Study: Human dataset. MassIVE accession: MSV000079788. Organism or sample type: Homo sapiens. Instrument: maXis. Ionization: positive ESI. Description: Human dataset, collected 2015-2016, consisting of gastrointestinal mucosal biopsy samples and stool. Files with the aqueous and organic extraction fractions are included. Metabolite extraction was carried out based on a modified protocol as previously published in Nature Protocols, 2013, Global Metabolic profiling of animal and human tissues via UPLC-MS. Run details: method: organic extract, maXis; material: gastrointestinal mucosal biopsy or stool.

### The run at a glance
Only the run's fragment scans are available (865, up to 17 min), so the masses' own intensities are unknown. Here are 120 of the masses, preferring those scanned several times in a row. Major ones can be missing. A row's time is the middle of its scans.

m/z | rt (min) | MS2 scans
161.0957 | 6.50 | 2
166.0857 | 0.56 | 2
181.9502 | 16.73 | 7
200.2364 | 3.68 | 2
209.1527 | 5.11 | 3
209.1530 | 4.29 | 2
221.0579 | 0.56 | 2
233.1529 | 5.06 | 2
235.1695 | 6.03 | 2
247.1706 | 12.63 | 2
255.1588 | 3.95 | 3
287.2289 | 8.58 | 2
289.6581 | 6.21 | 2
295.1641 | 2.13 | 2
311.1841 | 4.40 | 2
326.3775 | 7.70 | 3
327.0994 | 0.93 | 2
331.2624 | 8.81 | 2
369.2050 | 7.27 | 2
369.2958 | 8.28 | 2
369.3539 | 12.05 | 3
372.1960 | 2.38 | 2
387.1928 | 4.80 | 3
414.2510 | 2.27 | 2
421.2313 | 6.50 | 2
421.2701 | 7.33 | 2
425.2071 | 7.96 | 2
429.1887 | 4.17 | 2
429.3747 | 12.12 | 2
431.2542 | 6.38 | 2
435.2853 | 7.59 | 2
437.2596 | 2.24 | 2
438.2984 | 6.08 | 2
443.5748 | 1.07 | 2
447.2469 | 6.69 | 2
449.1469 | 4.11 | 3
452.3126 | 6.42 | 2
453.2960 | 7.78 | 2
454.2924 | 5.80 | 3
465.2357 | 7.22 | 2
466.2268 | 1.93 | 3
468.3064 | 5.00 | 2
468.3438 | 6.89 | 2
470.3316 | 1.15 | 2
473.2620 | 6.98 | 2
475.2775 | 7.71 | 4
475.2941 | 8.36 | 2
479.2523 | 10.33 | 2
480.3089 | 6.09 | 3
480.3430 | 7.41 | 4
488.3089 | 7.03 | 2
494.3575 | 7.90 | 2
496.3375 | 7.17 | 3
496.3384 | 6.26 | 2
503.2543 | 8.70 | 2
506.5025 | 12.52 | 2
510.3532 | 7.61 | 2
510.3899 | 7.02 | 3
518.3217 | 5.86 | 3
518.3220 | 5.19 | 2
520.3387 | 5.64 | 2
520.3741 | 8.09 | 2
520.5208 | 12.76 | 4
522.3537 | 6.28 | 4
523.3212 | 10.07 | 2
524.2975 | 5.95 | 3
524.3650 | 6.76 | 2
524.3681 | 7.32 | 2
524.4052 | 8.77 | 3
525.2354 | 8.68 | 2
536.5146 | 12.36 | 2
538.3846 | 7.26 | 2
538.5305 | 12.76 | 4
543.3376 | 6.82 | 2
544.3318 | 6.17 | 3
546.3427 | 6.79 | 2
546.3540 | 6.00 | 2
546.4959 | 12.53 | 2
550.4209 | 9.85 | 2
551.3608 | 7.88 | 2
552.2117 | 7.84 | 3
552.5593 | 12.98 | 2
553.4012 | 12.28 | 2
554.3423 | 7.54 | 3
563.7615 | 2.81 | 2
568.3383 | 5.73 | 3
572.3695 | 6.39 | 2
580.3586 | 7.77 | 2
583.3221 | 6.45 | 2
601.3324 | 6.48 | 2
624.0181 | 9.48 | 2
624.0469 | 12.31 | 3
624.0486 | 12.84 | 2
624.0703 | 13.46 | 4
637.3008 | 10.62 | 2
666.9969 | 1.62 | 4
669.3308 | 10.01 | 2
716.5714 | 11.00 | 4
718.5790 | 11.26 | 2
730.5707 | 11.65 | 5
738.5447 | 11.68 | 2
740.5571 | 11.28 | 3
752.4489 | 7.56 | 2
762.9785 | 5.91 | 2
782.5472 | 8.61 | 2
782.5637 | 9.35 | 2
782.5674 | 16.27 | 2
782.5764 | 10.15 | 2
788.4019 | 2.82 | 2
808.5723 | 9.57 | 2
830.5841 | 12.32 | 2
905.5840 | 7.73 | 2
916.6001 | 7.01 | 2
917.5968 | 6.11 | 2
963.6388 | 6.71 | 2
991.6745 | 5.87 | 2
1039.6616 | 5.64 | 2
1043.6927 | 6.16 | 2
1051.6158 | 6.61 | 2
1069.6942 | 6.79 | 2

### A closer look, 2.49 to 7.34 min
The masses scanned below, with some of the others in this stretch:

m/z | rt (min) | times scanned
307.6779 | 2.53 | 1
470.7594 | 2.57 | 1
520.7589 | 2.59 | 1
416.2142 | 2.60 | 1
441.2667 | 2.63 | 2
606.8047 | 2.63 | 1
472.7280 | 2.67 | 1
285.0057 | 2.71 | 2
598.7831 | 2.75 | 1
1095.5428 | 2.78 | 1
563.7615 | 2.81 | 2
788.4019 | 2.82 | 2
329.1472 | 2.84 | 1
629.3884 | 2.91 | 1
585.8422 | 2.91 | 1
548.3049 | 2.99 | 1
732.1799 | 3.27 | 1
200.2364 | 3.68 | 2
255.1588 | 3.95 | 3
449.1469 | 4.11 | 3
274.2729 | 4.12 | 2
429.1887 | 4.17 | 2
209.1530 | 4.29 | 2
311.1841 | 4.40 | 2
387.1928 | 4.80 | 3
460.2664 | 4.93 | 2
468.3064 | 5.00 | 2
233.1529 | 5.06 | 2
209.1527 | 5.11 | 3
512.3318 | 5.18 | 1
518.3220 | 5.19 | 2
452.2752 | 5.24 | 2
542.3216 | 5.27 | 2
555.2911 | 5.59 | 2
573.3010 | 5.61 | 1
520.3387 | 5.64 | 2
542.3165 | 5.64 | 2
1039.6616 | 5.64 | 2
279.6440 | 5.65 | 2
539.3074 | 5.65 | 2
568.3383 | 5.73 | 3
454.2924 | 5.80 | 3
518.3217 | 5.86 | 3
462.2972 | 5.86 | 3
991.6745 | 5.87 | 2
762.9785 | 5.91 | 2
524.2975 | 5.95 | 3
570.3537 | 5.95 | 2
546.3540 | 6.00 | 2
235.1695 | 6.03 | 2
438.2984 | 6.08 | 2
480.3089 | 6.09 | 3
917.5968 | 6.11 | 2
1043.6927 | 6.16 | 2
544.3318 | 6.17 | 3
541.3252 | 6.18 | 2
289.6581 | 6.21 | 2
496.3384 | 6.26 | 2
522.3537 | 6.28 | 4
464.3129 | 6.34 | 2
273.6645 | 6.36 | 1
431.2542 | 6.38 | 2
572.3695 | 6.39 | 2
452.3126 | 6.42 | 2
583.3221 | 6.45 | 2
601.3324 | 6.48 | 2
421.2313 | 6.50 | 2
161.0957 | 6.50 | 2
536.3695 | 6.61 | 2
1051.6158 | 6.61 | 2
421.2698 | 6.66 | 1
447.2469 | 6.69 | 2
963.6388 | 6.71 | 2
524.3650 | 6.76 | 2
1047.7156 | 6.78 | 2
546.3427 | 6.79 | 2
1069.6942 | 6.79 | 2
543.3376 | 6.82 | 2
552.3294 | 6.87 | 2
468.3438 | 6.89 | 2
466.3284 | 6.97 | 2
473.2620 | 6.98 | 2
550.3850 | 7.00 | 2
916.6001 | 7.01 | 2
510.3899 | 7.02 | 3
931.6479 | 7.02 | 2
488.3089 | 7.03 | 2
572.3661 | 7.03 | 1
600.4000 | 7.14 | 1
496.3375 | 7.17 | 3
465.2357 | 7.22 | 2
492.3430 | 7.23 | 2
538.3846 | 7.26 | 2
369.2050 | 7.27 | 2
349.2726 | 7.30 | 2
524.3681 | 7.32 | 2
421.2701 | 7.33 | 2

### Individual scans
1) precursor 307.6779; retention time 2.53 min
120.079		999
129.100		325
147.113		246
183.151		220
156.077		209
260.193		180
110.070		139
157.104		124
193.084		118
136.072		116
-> No confident formula. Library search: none.

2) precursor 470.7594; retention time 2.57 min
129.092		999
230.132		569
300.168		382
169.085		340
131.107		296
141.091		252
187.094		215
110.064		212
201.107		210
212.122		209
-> By mass alone: 141.091 C8H13O2+. No confident formula. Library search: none.

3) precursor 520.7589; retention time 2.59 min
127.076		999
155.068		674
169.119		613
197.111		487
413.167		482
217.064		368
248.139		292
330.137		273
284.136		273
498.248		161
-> By mass alone: 127.076 C7H11O2+. No confident formula. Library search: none.

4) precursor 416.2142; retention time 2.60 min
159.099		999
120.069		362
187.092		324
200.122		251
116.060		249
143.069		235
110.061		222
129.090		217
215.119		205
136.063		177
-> By mass alone: 110.061 C6H8NO+. No confident formula. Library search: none.

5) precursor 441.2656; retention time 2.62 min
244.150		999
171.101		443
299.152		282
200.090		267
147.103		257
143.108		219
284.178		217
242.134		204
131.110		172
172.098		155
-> By mass alone: 171.101 C9H15O3+. No confident formula. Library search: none.

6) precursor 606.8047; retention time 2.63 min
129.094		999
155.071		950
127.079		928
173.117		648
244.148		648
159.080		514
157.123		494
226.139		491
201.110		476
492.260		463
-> By mass alone: 173.117 C9H17O3+. No confident formula. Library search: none.

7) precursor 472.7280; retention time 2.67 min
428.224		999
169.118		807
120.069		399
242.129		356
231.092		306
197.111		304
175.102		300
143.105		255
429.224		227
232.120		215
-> No confident formula. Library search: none.

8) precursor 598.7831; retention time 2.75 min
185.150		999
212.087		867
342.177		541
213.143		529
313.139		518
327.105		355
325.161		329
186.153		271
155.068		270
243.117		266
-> No confident formula. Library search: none.

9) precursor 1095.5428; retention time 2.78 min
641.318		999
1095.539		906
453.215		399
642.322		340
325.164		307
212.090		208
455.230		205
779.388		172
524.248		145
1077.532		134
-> Precursor loses H2O to 1077.532. No confident formula. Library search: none.

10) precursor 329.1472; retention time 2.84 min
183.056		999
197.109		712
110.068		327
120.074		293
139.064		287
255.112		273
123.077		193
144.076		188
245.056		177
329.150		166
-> By mass alone: 144.076 C5H10N3O2+. No confident formula. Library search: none.

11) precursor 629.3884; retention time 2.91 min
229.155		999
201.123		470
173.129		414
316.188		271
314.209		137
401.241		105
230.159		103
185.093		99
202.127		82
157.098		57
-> Likely formula C29H52N6O9 ([M+H]+, ion C29H53N6O9+). Confidence 0.72.
Peak formulas, by exact mass: 173.129 = C8H17N2O2+ | 201.123 = C9H17N2O3+ | 229.155 = C11H21N2O3+ | 314.209 = C20H28NO2+ | 316.188 = C19H26NO3+ | 401.241 = C20H35NO7+•

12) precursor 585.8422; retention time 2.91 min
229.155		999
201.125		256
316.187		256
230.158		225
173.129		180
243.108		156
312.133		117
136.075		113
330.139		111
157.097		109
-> No confident formula. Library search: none.

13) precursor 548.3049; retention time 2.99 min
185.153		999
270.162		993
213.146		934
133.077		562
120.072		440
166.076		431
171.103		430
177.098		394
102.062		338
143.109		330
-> No confident formula. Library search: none.

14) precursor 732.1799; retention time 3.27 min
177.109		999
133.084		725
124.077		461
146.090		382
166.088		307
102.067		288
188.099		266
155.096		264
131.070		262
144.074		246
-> No confident formula. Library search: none.

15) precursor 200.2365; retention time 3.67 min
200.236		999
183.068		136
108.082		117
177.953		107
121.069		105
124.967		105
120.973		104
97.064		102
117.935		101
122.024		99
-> Ion formula probably C13H30N+.

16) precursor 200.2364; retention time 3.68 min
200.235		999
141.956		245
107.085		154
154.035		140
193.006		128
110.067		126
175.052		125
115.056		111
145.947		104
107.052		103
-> Ion formula probably C13H30N+.

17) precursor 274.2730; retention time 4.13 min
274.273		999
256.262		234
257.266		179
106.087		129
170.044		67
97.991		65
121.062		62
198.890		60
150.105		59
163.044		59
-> Ion formula C16H36NO2+; adduct and structure open.

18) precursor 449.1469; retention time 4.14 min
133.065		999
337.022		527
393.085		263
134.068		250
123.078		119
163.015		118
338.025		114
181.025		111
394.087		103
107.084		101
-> Precursor loses C4H8 to 393.085. No confident formula. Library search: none.

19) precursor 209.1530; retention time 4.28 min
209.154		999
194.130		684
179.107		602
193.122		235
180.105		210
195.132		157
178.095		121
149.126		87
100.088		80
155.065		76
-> Likely formula C13H20O2 ([M+H]+, ion C13H21O2+). Confidence 0.74.
Peak formulas, by exact mass: 179.107 = C11H15O2+ (loss of C2H6) | 193.122 = C12H17O2+ (loss of CH4) | 194.130 = C12H18O2+• | 209.154 = C13H21O2+ precursor

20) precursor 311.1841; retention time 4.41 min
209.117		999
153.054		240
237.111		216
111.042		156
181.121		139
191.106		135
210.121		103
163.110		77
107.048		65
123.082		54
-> Likely formula C17H26O5 ([M+H]+, ion C17H27O5+). Confidence 0.87.
Peak formulas, by exact mass: 107.048 = C7H7O+ | 153.054 = C8H9O3+ | 163.110 = C11H15O+ | 181.121 = C11H17O2+ | 191.106 = C12H15O2+ | 209.117 = C12H17O3+ | 237.111 = C13H17O4+ (loss of C4H10O)

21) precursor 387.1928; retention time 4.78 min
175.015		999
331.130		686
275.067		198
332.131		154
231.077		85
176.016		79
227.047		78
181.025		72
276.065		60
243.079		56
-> Ion formula probably C19H32O6P+. Confidence 0.66.
Structure candidates for C19H31O6P [M+H]+, most likely first: 0.18 CC(C)(C)c1ccc(OP2(=O)OCC(CO)(CO)CO2)c(C(C)(C)C)c1 (in silico) | 0.82 other
Peak formulas, by exact mass: 175.015 = C6H8O4P+ | 181.025 = C5H10O5P+ | 227.047 = C10H12O4P+ | 231.077 = C10H16O4P+ | 275.067 = C11H16O6P+ | 331.130 = C15H24O6P+ (loss of C4H8)

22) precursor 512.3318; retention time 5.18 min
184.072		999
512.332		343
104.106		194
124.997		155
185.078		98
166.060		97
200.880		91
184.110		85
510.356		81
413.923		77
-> Ion formula probably C24H51NO8P+. Confidence 0.56.
Peak formulas, by exact mass: 104.106 = C5H14NO+ | 184.072 = C5H15NO4P+ | 184.110 = C6H19NO3P+ | 512.332 = C24H51NO8P+ precursor

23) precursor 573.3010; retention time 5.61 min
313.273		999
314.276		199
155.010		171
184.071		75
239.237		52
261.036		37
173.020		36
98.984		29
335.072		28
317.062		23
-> Likely the lipid LPI 16:0 (C25H49O12P, [M+H]+). Confidence 0.90.
Peak formulas, by exact mass: 155.010 = C3H8O5P+ | 239.237 = C16H31O+ | 313.273 = C19H37O3+

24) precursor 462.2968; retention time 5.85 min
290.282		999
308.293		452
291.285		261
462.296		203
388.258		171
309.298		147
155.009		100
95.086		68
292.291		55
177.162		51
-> Likely the lipid LPE O-18:3 (C23H44NO6P, [M+H]+). Confidence 0.85.
Peak formulas, by exact mass: 95.086 = C7H11+ | 155.009 = C3H8O5P+ | 177.162 = C13H21+ | 290.282 = C20H36N+ | 308.293 = C20H38NO+ | 388.258 = C20H39NO4P+ (loss of C3H6O2) | 462.296 = C23H45NO6P+ precursor

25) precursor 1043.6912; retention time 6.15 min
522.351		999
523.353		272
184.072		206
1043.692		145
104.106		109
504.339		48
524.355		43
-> Ion formula C52H105N2O14P2+; adduct and structure open. Much of the strong signal is not assigned to this ion.

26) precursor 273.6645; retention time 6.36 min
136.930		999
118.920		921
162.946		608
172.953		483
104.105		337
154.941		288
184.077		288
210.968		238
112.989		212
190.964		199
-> No confident formula. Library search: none.

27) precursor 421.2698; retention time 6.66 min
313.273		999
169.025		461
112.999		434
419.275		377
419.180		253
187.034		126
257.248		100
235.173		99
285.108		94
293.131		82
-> Ion formula probably C23H42KO4+. This ion alone may not settle the call. Confidence 0.52.
Peak formulas, by exact mass: 112.999 = C3H6KO2+ | 169.025 = C6H10KO3+ | 313.273 = C19H37O3+

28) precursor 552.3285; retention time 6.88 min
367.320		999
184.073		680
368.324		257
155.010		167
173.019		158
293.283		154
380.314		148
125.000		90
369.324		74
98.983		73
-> Tentatively the lipid LPS 20:1 (C26H50NO9P, [M+H]+). Confidence 0.52.
Peak formulas, by exact mass: 98.983 = H4O4P+ | 125.000 = C2H6O4P+ | 155.010 = C3H8O5P+ | 184.073 = C5H15NO4P+ | 293.283 = C20H37O+ | 367.320 = C23H43O3+ | 380.314 = C23H42NO3+

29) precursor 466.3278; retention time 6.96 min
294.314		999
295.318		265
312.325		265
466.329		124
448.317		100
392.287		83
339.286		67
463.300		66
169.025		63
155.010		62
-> Ion formula C23H49NO6P+; adduct and structure open. Confidence 1.00. Likely class: Glycerophospholipids.
Peak formulas, by exact mass: 155.010 = C3H8O5P+ | 169.025 = C4H10O5P+ | 294.314 = C20H40N+ | 312.325 = C20H42NO+ | 339.286 = C21H39O3+ | 448.317 = C23H47NO5P+ (loss of H2O) | 466.329 = C23H49NO6P+ precursor

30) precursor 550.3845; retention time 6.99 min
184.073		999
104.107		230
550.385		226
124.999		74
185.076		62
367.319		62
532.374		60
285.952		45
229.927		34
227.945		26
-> lysophosphatidylcholine; LPC 20:1; C28H56NO7P; [M+H]+.
Peak formulas, by exact mass: 104.107 = C5H14NO+ | 124.999 = C2H6O4P+ | 184.073 = C5H15NO4P+ | 367.319 = C23H43O3+ | 532.374 = C28H55NO6P+ (loss of H2O) | 550.385 = C28H57NO7P+ precursor

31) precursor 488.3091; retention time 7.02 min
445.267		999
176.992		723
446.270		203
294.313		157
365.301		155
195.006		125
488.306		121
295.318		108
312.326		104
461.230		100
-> Tentatively the lipid LPE O-18:1 (C23H48NO6P, [M+Na]+). Confidence 0.68.
Peak formulas, by exact mass: 176.992 = C3H7NaO5P+ | 294.313 = C20H40N+ | 312.326 = C20H42NO+ | 365.301 = C21H42NaO3+ | 445.267 = C21H43NaO6P+ (loss of C2H5N) | 488.306 = C23H48NNaO6P+ precursor

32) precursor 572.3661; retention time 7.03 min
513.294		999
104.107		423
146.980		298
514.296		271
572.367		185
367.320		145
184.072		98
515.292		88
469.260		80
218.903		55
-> Comes out with scan 30, and the two masses fit one molecule, C28H56NO7P, as [M+H]+ there and [M+Na]+ here. The ion is then C28H56NNaO7P+.
Peak formulas, by exact mass: 104.107 = C5H14NO+ | 146.980 = C2H5NaO4P+ | 367.320 = C23H43O3+ | 513.294 = C25H47NaO7P+ (loss of C3H9N) | 572.367 = C28H56NNaO7P+ precursor

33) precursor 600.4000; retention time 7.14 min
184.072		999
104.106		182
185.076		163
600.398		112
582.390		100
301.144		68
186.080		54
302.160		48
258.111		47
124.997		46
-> lysophosphatidylcholine; LPC 24:4; C32H58NO7P; [M+H]+.
Peak formulas, by exact mass: 104.106 = C5H14NO+ | 184.072 = C5H15NO4P+ | 258.111 = C15H16NO3+ | 301.144 = C18H21O4+ | 582.390 = C32H57NO6P+ (loss of H2O) | 600.398 = C32H59NO7P+ precursor

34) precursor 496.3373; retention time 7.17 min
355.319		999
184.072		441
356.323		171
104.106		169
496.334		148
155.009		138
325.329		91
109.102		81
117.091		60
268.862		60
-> Ion formula probably C24H51NO7P+. Confidence 0.86.
Peak formulas, by exact mass: 104.106 = C5H14NO+ | 109.102 = C8H13+ | 117.091 = C6H13O2+ | 155.009 = C3H8O5P+ | 184.072 = C5H15NO4P+ | 355.319 = C22H43O3+ | 496.334 = C24H51NO7P+ precursor

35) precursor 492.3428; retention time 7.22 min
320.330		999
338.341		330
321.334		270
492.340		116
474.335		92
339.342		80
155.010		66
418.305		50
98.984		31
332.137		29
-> Likely the lipid LPE O-20:2 (C25H50NO6P, [M+H]+). Confidence 0.86.
Peak formulas, by exact mass: 155.010 = C3H8O5P+ | 320.330 = C22H42N+ | 338.341 = C22H44NO+ | 418.305 = C22H45NO4P+ (loss of C3H6O2) | 474.335 = C25H49NO5P+ (loss of H2O) | 492.340 = C25H51NO6P+ precursor

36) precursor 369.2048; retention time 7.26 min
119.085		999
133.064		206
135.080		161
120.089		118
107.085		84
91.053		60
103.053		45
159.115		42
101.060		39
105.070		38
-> Ion formula C23H29O4+; adduct and structure open. Confidence 0.99. Likely class: Benzene and substituted derivatives.
Structure candidates for C23H28O4 [M+H]+, most likely first: 0.06 Cc1ccc(C2OCC3(CO2)COC(c2ccc(C)cc2C)OC3)c(C)c1 | 0.05 Cc1cc(C)cc(C2OCC3(CO2)COC(c2cc(C)cc(C)c2)OC3)c1 | 0.05 Cc1ccc(C2OCC3(CO2)COC(c2ccc(C)c(C)c2)OC3)cc1C (in silico) | 0.04 Cc1ccc(C)c(C2OCC3(CO2)COC(c2cc(C)ccc2C)OC3)c1 | 0.03 Cc1cccc(C)c1C1OCC2(CO1)COC(c1c(C)cccc1C)OC2 | 0.77 other
Peak formulas, by exact mass: 91.053 = C7H7+ | 103.053 = C8H7+ | 107.085 = C8H11+ | 119.085 = C9H11+ | 133.064 = C9H9O+ | 135.080 = C9H11O+

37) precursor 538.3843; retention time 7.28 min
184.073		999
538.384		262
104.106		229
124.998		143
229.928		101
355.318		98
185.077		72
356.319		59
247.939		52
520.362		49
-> [M+H]+ of LPC 19:0, C27H56NO7P (rule-based lipid annotation).
Peak formulas, by exact mass: 104.106 = C5H14NO+ | 184.073 = C5H15NO4P+ | 355.318 = C22H43O3+ | 538.384 = C27H57NO7P+ precursor

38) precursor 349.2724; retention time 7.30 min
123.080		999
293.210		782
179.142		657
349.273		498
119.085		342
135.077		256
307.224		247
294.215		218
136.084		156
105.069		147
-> Ion formula probably C22H37O3+.

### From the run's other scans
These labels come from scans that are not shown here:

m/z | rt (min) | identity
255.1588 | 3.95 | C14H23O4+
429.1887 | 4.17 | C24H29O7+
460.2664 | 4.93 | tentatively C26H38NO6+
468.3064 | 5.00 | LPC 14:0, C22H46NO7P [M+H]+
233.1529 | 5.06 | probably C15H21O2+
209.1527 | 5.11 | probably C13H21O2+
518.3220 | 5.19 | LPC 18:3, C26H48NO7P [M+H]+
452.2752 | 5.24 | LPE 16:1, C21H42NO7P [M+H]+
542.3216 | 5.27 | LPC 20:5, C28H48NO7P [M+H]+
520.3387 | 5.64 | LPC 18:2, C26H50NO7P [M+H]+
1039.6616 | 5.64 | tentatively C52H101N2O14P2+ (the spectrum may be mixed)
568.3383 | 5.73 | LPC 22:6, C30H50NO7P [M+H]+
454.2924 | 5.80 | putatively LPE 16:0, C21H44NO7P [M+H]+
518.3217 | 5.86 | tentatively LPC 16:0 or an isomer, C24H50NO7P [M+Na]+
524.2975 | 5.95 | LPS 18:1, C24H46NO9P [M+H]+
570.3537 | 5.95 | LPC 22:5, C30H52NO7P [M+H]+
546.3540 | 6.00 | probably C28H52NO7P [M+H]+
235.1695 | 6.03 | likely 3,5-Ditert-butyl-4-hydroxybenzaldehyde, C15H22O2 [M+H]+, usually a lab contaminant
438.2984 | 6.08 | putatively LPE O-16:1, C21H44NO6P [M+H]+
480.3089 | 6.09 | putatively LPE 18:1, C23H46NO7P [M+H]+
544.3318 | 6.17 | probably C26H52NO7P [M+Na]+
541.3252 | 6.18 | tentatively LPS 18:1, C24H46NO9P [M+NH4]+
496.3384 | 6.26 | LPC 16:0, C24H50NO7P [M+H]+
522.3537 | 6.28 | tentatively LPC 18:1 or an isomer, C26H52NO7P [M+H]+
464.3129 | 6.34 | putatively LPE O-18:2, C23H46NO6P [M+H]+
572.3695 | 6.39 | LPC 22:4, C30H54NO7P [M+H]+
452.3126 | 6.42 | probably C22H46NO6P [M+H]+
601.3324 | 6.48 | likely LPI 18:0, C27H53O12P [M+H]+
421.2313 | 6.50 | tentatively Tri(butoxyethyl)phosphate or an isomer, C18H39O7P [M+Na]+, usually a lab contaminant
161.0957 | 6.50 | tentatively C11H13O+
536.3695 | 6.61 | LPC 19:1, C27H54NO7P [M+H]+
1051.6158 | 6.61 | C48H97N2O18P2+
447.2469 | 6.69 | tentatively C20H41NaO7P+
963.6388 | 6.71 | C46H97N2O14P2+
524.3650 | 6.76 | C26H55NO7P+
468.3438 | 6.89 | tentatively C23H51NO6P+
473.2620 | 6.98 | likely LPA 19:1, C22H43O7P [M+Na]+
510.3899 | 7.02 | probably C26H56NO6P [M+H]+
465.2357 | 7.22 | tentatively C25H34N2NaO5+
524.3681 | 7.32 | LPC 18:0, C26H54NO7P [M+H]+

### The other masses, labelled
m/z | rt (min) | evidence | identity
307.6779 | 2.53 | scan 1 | no label
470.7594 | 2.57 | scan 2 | no label
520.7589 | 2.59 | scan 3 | no label
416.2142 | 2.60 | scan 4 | no label
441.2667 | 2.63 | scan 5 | no label
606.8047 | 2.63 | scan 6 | no label
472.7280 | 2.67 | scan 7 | no label
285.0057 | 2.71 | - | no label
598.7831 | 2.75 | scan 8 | no label
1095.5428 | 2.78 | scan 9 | no label
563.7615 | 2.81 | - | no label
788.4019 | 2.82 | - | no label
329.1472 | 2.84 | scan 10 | no label
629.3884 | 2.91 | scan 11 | probably C29H52N6O9 [M+H]+
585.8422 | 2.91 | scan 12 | no label
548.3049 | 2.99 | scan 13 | no label
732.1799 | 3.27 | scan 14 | no label
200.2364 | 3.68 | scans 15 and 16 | tentatively C13H30N+
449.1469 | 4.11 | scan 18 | no label
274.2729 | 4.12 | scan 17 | probably C16H36NO2+
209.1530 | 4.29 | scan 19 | probably C13H20O2 [M+H]+
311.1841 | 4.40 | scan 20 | probably C17H26O5 [M+H]+
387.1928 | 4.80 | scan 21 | tentatively C19H32O6P+
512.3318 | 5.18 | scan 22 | tentatively C24H51NO8P+
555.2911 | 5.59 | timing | probably [M+H-H2O]+ of the molecule that gives 573.3010 (likely LPI 16:0)
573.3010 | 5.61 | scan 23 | likely LPI 16:0, C25H49O12P [M+H]+
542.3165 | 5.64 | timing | probably [M+Na]+ of the molecule that gives 520.3387 (LPC 18:2)
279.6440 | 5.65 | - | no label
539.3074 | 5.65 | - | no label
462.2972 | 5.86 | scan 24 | likely LPE O-18:3, C23H44NO6P [M+H]+
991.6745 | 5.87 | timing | probably [2M+H]+ of the molecule that gives 518.3217 (tentatively LPC 16:0 or an isomer)
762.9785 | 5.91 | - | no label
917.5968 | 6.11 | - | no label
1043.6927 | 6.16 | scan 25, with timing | probably [2M+H]+ of the molecule that gives 544.3318 (C26H52NO7P)
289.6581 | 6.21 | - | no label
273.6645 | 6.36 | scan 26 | no label
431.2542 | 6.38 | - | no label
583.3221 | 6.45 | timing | probably [M+H-H2O]+ of the molecule that gives 601.3324 (likely LPI 18:0)
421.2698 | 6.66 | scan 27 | tentatively C23H42KO4+
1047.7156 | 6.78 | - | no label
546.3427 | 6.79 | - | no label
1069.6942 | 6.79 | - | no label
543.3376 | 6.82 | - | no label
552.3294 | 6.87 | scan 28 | tentatively LPS 20:1, C26H50NO9P [M+H]+
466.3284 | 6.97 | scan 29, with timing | probably [M+H]+ of the molecule that gives 488.3089 (tentatively LPE O-18:1)
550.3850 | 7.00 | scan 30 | LPC 20:1, C28H56NO7P [M+H]+
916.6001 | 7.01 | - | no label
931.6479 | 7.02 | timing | probably [2M+H]+ of the molecule that gives 488.3089 (tentatively LPE O-18:1)
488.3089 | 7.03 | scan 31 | tentatively LPE O-18:1, C23H48NO6P [M+Na]+
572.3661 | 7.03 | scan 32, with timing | probably [M+Na]+ of the molecule that gives 550.3850 (LPC 20:1)
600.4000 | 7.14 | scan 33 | LPC 24:4, C32H58NO7P [M+H]+
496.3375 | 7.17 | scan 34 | tentatively C24H51NO7P+
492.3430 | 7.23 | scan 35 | likely LPE O-20:2, C25H50NO6P [M+H]+
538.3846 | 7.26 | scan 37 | LPC 19:0, C27H56NO7P [M+H]+
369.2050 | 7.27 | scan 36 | C23H29O4+
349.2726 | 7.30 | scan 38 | tentatively C22H37O3+
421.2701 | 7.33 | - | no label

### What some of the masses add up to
- At 5.61 min, 2 masses probably come from one molecule, likely LPI 16:0 (C25H49O12P): 573.3010 [M+H]+ and 555.2911 [M+H-H2O]+.
- At 5.64 min, 2 masses probably come from one molecule, LPC 18:2 (C26H50NO7P): 520.3387 [M+H]+ and 542.3165 [M+Na]+.
- At 5.86 min, 2 masses probably come from one molecule, tentatively LPC 16:0 or an isomer (C24H50NO7P): 518.3217 [M+Na]+ and 991.6745 [2M+H]+.
- At 6.17 min, 2 masses probably come from one molecule, C26H52NO7P: 544.3318 [M+Na]+ and 1043.6927 [2M+H]+.
- At 6.48 min, 2 masses probably come from one molecule, likely LPI 18:0 (C27H53O12P): 601.3324 [M+H]+ and 583.3221 [M+H-H2O]+.
- At 7.00 min, 2 masses probably come from one molecule, LPC 20:1 (C28H56NO7P): 550.3850 [M+H]+ and 572.3661 [M+Na]+.
- At 7.03 min, 3 masses probably come from one molecule, tentatively LPE O-18:1 (C23H48NO6P): 488.3089 [M+Na]+, 466.3284 [M+H]+ and 931.6479 [2M+H]+.